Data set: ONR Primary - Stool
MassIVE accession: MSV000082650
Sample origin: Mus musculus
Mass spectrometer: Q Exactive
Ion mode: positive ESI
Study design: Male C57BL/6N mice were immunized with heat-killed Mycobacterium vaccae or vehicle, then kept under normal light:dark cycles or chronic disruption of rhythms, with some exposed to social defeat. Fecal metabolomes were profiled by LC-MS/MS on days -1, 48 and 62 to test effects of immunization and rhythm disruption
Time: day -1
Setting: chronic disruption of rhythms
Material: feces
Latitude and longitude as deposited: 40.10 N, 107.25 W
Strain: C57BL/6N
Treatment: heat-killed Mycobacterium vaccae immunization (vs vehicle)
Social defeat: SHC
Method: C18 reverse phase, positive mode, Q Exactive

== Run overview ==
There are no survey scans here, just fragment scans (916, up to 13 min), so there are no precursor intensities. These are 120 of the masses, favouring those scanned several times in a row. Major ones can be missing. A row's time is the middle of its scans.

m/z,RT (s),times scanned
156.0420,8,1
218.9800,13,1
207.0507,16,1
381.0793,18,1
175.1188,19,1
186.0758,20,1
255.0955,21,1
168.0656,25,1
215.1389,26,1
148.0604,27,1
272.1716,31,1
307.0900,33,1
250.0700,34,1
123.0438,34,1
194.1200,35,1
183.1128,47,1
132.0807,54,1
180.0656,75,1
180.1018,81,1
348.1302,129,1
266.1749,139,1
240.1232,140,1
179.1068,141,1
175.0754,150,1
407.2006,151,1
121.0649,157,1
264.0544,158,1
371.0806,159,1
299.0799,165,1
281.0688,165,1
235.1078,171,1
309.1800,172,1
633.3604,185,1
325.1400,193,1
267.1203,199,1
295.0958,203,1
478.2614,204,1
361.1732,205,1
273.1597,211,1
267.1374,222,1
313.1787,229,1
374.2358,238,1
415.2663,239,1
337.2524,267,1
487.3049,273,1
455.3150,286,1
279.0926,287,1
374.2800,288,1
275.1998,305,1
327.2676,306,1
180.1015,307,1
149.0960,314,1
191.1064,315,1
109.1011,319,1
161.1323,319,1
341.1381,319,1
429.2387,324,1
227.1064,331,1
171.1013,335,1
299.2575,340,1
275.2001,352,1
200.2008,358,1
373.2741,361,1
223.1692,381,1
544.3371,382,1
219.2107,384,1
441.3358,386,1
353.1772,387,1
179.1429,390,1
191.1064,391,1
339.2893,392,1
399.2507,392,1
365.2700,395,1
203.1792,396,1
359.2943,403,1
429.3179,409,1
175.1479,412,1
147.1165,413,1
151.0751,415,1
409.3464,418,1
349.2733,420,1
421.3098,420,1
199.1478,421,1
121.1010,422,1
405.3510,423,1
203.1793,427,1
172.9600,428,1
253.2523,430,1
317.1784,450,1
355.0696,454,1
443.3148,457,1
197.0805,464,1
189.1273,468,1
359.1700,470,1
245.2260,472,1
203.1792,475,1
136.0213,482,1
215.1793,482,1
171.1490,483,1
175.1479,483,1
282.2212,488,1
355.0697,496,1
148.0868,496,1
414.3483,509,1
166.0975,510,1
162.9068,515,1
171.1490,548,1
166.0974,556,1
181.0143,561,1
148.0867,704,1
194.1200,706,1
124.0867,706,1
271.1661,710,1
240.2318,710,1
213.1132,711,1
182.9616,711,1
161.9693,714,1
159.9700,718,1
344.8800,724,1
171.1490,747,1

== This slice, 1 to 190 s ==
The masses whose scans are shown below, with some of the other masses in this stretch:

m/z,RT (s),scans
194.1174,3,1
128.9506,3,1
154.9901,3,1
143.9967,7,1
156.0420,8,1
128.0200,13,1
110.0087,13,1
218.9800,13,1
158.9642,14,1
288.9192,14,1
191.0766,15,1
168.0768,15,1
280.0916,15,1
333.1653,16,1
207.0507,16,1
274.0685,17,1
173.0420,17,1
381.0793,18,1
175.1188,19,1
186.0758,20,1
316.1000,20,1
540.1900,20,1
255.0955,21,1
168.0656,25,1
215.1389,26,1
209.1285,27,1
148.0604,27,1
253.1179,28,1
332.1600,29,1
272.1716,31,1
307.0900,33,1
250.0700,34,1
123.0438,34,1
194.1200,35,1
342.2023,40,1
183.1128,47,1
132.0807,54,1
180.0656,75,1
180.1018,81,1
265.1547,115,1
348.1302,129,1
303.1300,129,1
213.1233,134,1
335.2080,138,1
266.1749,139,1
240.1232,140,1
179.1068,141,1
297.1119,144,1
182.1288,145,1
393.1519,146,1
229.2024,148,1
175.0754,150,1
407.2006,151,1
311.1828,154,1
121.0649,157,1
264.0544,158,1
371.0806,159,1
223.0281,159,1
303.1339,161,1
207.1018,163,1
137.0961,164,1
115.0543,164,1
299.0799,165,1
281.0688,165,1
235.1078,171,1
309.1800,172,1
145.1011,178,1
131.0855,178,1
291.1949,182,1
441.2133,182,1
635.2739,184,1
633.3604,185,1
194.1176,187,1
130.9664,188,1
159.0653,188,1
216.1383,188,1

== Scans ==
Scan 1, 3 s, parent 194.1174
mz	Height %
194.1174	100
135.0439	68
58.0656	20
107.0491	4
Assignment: Tentatively (4-carboxyphenyl)methyl-trimethylazanium, C[N+](C)(C)Cc1ccc(C(=O)O)cc1 (C11H16NO2, [M]+). Estimated probability 0.58.
Structure candidates for C11H16NO2 [M]+, most likely first: (4-carboxyphenyl)methyl-trimethylazanium, C[N+](C)(C)Cc1ccc(C(=O)O)cc1, p=0.58 | (3-carboxyphenyl)methyl-trimethylazanium, C[N+](C)(C)Cc1cccc(C(=O)O)c1, p=0.06 | other, p=0.36
Peak assignments: 58.0656 C3H8N+ | 107.0491 C7H7O+ | 135.0439 C8H7O2+ | 194.1174 C11H16NO2+ precursor

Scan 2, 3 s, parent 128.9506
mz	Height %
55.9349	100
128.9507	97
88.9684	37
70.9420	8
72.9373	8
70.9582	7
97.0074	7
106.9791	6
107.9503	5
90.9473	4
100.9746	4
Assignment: Likely inorganic or metal-containing ion. Estimated probability 0.80.

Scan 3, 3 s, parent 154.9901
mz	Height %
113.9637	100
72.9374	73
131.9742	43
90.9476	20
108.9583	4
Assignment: Likely inorganic or metal-containing ion. Estimated probability 0.80.

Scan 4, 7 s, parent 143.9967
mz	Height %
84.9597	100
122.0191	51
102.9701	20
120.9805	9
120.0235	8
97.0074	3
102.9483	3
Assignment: Likely inorganic or metal-containing ion. This scan alone may not settle the call. Estimated probability 0.78.

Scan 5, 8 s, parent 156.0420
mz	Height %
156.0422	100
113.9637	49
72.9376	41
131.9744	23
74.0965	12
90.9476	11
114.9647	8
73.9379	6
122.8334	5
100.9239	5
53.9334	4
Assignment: Likely inorganic or metal-containing ion. This scan alone may not settle the call. Estimated probability 0.78.

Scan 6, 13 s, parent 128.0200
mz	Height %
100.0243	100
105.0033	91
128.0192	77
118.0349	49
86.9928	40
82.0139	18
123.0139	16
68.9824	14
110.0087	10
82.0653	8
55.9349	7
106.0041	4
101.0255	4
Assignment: Reads as magnesium adduct ion (MgC3H6NO3+). Estimated probability 0.73.

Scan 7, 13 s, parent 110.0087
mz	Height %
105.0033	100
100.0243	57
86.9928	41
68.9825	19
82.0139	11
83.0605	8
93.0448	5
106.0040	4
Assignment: Reads as magnesium adduct ion (MgC3H4NO2+). Estimated probability 0.96.

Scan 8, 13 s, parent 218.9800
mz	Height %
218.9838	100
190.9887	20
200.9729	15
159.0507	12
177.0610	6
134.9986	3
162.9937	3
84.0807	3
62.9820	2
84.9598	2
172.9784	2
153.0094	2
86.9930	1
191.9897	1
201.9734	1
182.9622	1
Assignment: Likely inorganic or metal-containing ion. This scan alone may not settle the call. Estimated probability 0.78.

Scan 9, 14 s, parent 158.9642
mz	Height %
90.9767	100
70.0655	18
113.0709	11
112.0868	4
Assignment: No confident formula. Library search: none.

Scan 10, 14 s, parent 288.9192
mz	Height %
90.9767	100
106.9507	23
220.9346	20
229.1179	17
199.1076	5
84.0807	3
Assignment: Likely inorganic or metal-containing ion. Estimated probability 0.80.

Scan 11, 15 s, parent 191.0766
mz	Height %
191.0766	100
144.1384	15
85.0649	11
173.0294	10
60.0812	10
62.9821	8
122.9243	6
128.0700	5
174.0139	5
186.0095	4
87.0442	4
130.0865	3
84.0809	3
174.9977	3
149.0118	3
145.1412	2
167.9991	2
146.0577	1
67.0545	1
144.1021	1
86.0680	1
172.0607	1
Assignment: No confident formula. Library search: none.

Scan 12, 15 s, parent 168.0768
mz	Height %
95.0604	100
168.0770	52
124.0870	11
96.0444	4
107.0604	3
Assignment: Likely Spinacine, O=C(O)C1Cc2[nH]cnc2CN1 (C7H9N3O2, [M+H]+). Estimated probability 0.86. Class: Carboxylic acids and derivatives.
Structure candidates for C7H9N3O2 [M+H]+, most likely first: Spinacine, O=C(O)C1Cc2[nH]cnc2CN1, p=0.86 | other, p=0.14
Peak assignments: 95.0604 C5H7N2+ | 96.0444 C5H6NO+ | 124.0870 C6H10N3+ | 168.0770 C7H10N3O2+ precursor

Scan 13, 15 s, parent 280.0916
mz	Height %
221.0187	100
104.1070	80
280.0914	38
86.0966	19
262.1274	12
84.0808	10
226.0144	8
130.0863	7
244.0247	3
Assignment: Likely Glycero-3-phosphocholine, C[N+](C)(C)CCOP(=O)([O-])OCC(O)CO (C8H20NO6P, [M+Na]+). Estimated probability 0.83. Class: Glycerophospholipids.
Structure candidates for C8H20NO6P [M+Na]+, most likely first: Glycero-3-phosphocholine, C[N+](C)(C)CCOP(=O)([O-])OCC(O)CO, p=0.83 | other, p=0.17
Peak assignments: 84.0808 C5H10N+ | 86.0966 C5H12N+ | 104.1070 C5H14NO+ choline | 130.0863 C6H12NO2+ | 221.0187 C5H11NaO6P+ | 280.0914 C8H20NNaO6P+ precursor

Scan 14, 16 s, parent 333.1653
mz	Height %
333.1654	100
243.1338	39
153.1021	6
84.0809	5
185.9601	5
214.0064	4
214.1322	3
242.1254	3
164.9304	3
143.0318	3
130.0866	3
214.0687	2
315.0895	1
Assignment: Best ion formula, uncertain: C14H25N2O7+. This scan alone may not settle the call. Estimated probability 0.73.
Peak assignments: 84.0809 C5H10N+ | 130.0866 C6H12NO2+ | 153.1021 C8H13N2O+ | 243.1338 C11H19N2O4+ | 333.1654 C14H25N2O7+ precursor

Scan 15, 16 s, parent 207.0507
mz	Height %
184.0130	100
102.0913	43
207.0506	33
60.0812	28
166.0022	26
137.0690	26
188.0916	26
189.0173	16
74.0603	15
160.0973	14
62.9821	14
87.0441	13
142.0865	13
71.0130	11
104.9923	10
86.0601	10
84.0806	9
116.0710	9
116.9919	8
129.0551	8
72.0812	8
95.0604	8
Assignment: By mass alone: 129.0551 C6H9O3+, 87.0441 C4H7O2+, 86.0601 C4H8NO+, 71.0130 C3H3O2+. No confident formula. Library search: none.

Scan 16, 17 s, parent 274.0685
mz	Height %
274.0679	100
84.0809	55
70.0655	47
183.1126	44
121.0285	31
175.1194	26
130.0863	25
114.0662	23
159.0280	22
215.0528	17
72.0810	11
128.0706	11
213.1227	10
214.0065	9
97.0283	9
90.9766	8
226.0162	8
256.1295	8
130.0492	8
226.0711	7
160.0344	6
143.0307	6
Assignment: Best ion formula, uncertain: C12H13NNaO5+. This ion alone may not settle the call. Estimated probability 0.73.
Peak assignments: 70.0655 C4H8N+ | 72.0810 C4H10N+ | 84.0809 C5H10N+ | 97.0283 C5H5O2+ | 121.0285 C7H5O2+ | 128.0706 C6H10NO2+ | 130.0492 C5H8NO3+ | 143.0307 C4H8NaO4+ | 159.0280 C6H7O5+ | 226.0711 C10H12NO5+ | 274.0679 C12H13NNaO5+ precursor

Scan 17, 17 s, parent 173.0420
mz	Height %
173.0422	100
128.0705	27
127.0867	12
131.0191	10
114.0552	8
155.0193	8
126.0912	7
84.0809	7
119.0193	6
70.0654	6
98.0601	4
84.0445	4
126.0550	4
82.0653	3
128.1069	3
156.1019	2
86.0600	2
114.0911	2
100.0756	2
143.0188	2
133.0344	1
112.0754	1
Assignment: No confident formula. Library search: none.

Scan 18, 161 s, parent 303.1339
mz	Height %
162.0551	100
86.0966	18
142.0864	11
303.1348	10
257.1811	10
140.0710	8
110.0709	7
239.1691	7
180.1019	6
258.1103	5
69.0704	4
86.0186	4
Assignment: Best ion formula, uncertain: C16H19N2O4+. Estimated probability 0.82.
Peak assignments: 69.0704 C5H9+ | 86.0966 C5H12N+ | 140.0710 C7H10NO2+ | 142.0864 C7H12NO2+ | 162.0551 C9H8NO2+ | 180.1019 C10H14NO2+ | 303.1348 C16H19N2O4+ precursor

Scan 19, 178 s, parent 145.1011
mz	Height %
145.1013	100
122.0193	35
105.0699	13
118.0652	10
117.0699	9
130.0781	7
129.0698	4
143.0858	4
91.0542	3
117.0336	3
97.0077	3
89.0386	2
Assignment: Ion formula C11H13+; adduct and structure open.

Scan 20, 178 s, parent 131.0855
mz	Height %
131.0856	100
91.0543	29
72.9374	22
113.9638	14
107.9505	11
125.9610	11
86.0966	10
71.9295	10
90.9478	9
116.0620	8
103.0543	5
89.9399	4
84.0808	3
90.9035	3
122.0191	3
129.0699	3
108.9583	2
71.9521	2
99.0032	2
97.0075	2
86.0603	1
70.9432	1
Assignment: Losses from the precursor: C2H4 to 103.0543. By mass alone: 129.0699 C10H9+, 103.0543 C8H7+, 91.0543 C7H7+. Often a marker: 91.0543 (benzyl or tropylium); isomers are possible. No confident formula. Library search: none.

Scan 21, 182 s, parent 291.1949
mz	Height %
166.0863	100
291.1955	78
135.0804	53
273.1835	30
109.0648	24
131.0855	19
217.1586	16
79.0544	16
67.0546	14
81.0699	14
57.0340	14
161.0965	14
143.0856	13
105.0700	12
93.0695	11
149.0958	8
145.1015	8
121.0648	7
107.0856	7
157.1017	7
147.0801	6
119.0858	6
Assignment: Ion formula C18H27O3+; adduct and structure open. Estimated probability 1.00.
Peak assignments: 57.0340 C3H5O+ | 67.0546 C5H7+ | 79.0544 C6H7+ | 81.0699 C6H9+ | 93.0695 C7H9+ | 105.0700 C8H9+ | 107.0856 C8H11+ | 109.0648 C7H9O+ | 119.0858 C9H11+ | 121.0648 C8H9O+ | 131.0855 C10H11+ | 135.0804 C9H11O+ | 143.0856 C11H11+ | 145.1015 C11H13+ | 147.0801 C10H11O+ | 149.0958 C10H13O+ | 157.1017 C12H13+ | 161.0965 C11H13O+ | 217.1586 C15H21O+ | 291.1955 C18H27O3+ precursor

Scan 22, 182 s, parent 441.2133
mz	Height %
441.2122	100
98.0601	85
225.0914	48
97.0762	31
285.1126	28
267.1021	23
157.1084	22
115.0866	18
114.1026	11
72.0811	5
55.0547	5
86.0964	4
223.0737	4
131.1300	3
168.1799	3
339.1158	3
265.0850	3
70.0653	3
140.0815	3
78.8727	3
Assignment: C23H29N4O5+; most likely C23H28N4O5 as [M+H]+. No structure assigned. Estimated probability 0.75.
Structure candidates for C23H28N4O5 [M+H]+, most likely first: N=C(N)NCCCCNC(=O)C1c2cc(CCC(=O)O)ccc2OC1c1ccc(O)cc1 (in silico), p=0.13 | N=C(N)NCCCCNC(=O)C1C(c2ccc(O)cc2)C(C(=O)O)C1c1ccc(O)cc1 (in silico), p=0.03 | other, p=0.84
Peak assignments: 55.0547 C4H7+ | 72.0811 C4H10N+ | 86.0964 C5H12N+ | 97.0762 C5H9N2+ | 98.0601 C5H8NO+ | 114.1026 C5H12N3+ | 115.0866 C5H11N2O+ | 157.1084 C6H13N4O+ | 225.0914 C15H13O2+ | 267.1021 C17H15O3+ | 285.1126 C17H17O4+ | 441.2122 C23H29N4O5+ precursor

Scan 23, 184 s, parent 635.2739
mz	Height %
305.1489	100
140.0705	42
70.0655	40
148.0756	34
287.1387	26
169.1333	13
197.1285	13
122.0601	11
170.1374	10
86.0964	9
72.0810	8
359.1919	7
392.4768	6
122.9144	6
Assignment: By mass alone: 140.0705 C7H10NO2+, 122.0601 C7H8NO+, 86.0964 C5H12N+, 72.0810 C4H10N+, 70.0655 C4H8N+. Often a marker: 70.0655 (proline immonium); isomers are possible. Candidate ion formulas, none certain: C38H39N2O7+, score 0.12. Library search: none.

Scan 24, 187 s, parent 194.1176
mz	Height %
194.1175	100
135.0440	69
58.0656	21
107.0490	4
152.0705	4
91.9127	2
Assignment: Tentatively (4-carboxyphenyl)methyl-trimethylazanium, C[N+](C)(C)Cc1ccc(C(=O)O)cc1 (C11H16NO2, [M]+). Estimated probability 0.58.
Structure candidates for C11H16NO2 [M]+, most likely first: (4-carboxyphenyl)methyl-trimethylazanium, C[N+](C)(C)Cc1ccc(C(=O)O)cc1, p=0.58 | (3-carboxyphenyl)methyl-trimethylazanium, C[N+](C)(C)Cc1cccc(C(=O)O)c1, p=0.06 | other, p=0.36
Peak assignments: 58.0656 C3H8N+ | 107.0490 C7H7O+ | 135.0440 C8H7O2+ | 152.0705 C8H10NO2+ | 194.1175 C11H16NO2+ precursor

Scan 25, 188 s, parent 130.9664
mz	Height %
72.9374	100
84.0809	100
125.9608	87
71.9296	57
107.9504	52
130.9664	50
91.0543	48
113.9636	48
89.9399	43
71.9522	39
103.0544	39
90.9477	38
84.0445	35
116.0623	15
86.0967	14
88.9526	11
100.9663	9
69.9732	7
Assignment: Likely inorganic or metal-containing ion. Estimated probability 0.80.

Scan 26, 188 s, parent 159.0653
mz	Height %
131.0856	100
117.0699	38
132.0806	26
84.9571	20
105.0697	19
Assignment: By mass alone: 105.0697 C8H9+. No confident formula. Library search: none.

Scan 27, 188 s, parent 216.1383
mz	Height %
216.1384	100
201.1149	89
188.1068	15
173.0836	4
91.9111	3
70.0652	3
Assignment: C14H18NO+; most likely C14H17NO as [M+H]+. No structure assigned. Estimated probability 0.86.
Structure candidates for C14H17NO [M+H]+, most likely first: 6-methoxy-4a-methyl-1,2,3,4-tetrahydrocarbazole, COc1ccc2c(c1)C1(C)CCCCC1=N2, p=0.06 | 7-methoxy-9-methyl-1,2,3,4-tetrahydrocarbazole, COc1ccc2c3c(n(C)c2c1)CCCC3, p=0.05 | 8-methoxy-5-methyl-2,3,4,9-tetrahydro-1H-carbazole, COc1ccc(C)c2c3c([nH]c12)CCCC3, p=0.05 | COc1cc2c3c(c1)c(C)c(C)n3CCC2, p=0.04 | 8-methoxy-9-methyl-1,2,3,4-tetrahydrocarbazole, COc1cccc2c3c(n(C)c12)CCCC3, p=0.04 | other, p=0.76
Peak assignments: 188.1068 C12H14NO+ | 201.1149 C13H15NO+• | 216.1384 C14H18NO+ precursor

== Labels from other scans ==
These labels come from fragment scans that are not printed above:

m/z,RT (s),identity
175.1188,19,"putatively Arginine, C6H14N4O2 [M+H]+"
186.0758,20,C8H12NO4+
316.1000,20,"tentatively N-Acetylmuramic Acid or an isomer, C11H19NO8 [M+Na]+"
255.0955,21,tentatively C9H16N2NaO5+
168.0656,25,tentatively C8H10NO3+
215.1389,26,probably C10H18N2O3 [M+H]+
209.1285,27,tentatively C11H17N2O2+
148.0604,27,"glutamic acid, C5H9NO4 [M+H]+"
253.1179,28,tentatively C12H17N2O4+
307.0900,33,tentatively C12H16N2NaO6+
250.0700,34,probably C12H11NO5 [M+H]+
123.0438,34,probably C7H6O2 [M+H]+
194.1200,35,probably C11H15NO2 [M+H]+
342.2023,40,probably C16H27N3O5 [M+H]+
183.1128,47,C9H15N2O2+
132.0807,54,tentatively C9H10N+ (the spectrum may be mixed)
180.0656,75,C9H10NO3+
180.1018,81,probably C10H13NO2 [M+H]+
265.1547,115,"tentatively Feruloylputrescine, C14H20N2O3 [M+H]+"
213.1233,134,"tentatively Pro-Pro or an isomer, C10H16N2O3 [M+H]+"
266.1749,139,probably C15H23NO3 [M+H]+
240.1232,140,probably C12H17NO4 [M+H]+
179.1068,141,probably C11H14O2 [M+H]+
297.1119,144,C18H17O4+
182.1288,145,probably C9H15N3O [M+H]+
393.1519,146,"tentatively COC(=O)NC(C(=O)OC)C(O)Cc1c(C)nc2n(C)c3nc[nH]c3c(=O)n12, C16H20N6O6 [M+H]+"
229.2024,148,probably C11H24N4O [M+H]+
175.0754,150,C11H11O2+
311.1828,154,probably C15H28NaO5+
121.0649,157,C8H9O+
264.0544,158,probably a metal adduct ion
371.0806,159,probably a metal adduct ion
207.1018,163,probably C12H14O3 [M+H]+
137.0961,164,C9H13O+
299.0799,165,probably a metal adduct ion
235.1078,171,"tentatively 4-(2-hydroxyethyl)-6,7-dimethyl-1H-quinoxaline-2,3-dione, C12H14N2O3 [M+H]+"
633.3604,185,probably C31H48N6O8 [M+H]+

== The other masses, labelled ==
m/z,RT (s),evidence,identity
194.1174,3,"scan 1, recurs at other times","tentatively (4-carboxyphenyl)methyl-trimethylazanium, C11H16NO2 [M]+, usually a lab contaminant (perhaps background, or a peak's tail)"
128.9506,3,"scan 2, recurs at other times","probably an inorganic or metal-containing ion (perhaps background, or a peak's tail)"
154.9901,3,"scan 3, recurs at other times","probably an inorganic or metal-containing ion (perhaps background, or a peak's tail)"
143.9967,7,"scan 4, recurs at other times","probably an inorganic or metal-containing ion (perhaps background, or a peak's tail)"
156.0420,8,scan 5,probably an inorganic or metal-containing ion
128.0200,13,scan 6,probably a magnesium adduct ion
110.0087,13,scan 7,probably a magnesium adduct ion
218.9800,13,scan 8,probably an inorganic or metal-containing ion
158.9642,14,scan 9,unknown
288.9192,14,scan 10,probably an inorganic or metal-containing ion
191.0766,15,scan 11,unknown
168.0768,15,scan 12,"likely Spinacine, C7H9N3O2 [M+H]+"
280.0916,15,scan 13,"likely Glycero-3-phosphocholine, C8H20NO6P [M+Na]+"
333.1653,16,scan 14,tentatively C14H25N2O7+
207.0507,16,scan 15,unknown
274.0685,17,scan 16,tentatively C12H13NNaO5+
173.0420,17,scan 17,unknown
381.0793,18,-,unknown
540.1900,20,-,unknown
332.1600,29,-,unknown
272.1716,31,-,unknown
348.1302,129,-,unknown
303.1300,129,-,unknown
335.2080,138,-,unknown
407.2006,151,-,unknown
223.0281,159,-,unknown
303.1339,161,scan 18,tentatively C16H19N2O4+
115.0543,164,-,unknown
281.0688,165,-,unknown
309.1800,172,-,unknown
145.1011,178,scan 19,probably C11H13+
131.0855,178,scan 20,unknown
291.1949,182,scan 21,C18H27O3+
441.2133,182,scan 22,probably C23H28N4O5 [M+H]+
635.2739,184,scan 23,unknown
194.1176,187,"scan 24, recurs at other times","tentatively (4-carboxyphenyl)methyl-trimethylazanium, C11H16NO2 [M]+, usually a lab contaminant (perhaps background, or a peak's tail)"
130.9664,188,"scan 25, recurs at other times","probably an inorganic or metal-containing ion (perhaps background, or a peak's tail)"
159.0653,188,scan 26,unknown
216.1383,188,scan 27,probably C14H17NO [M+H]+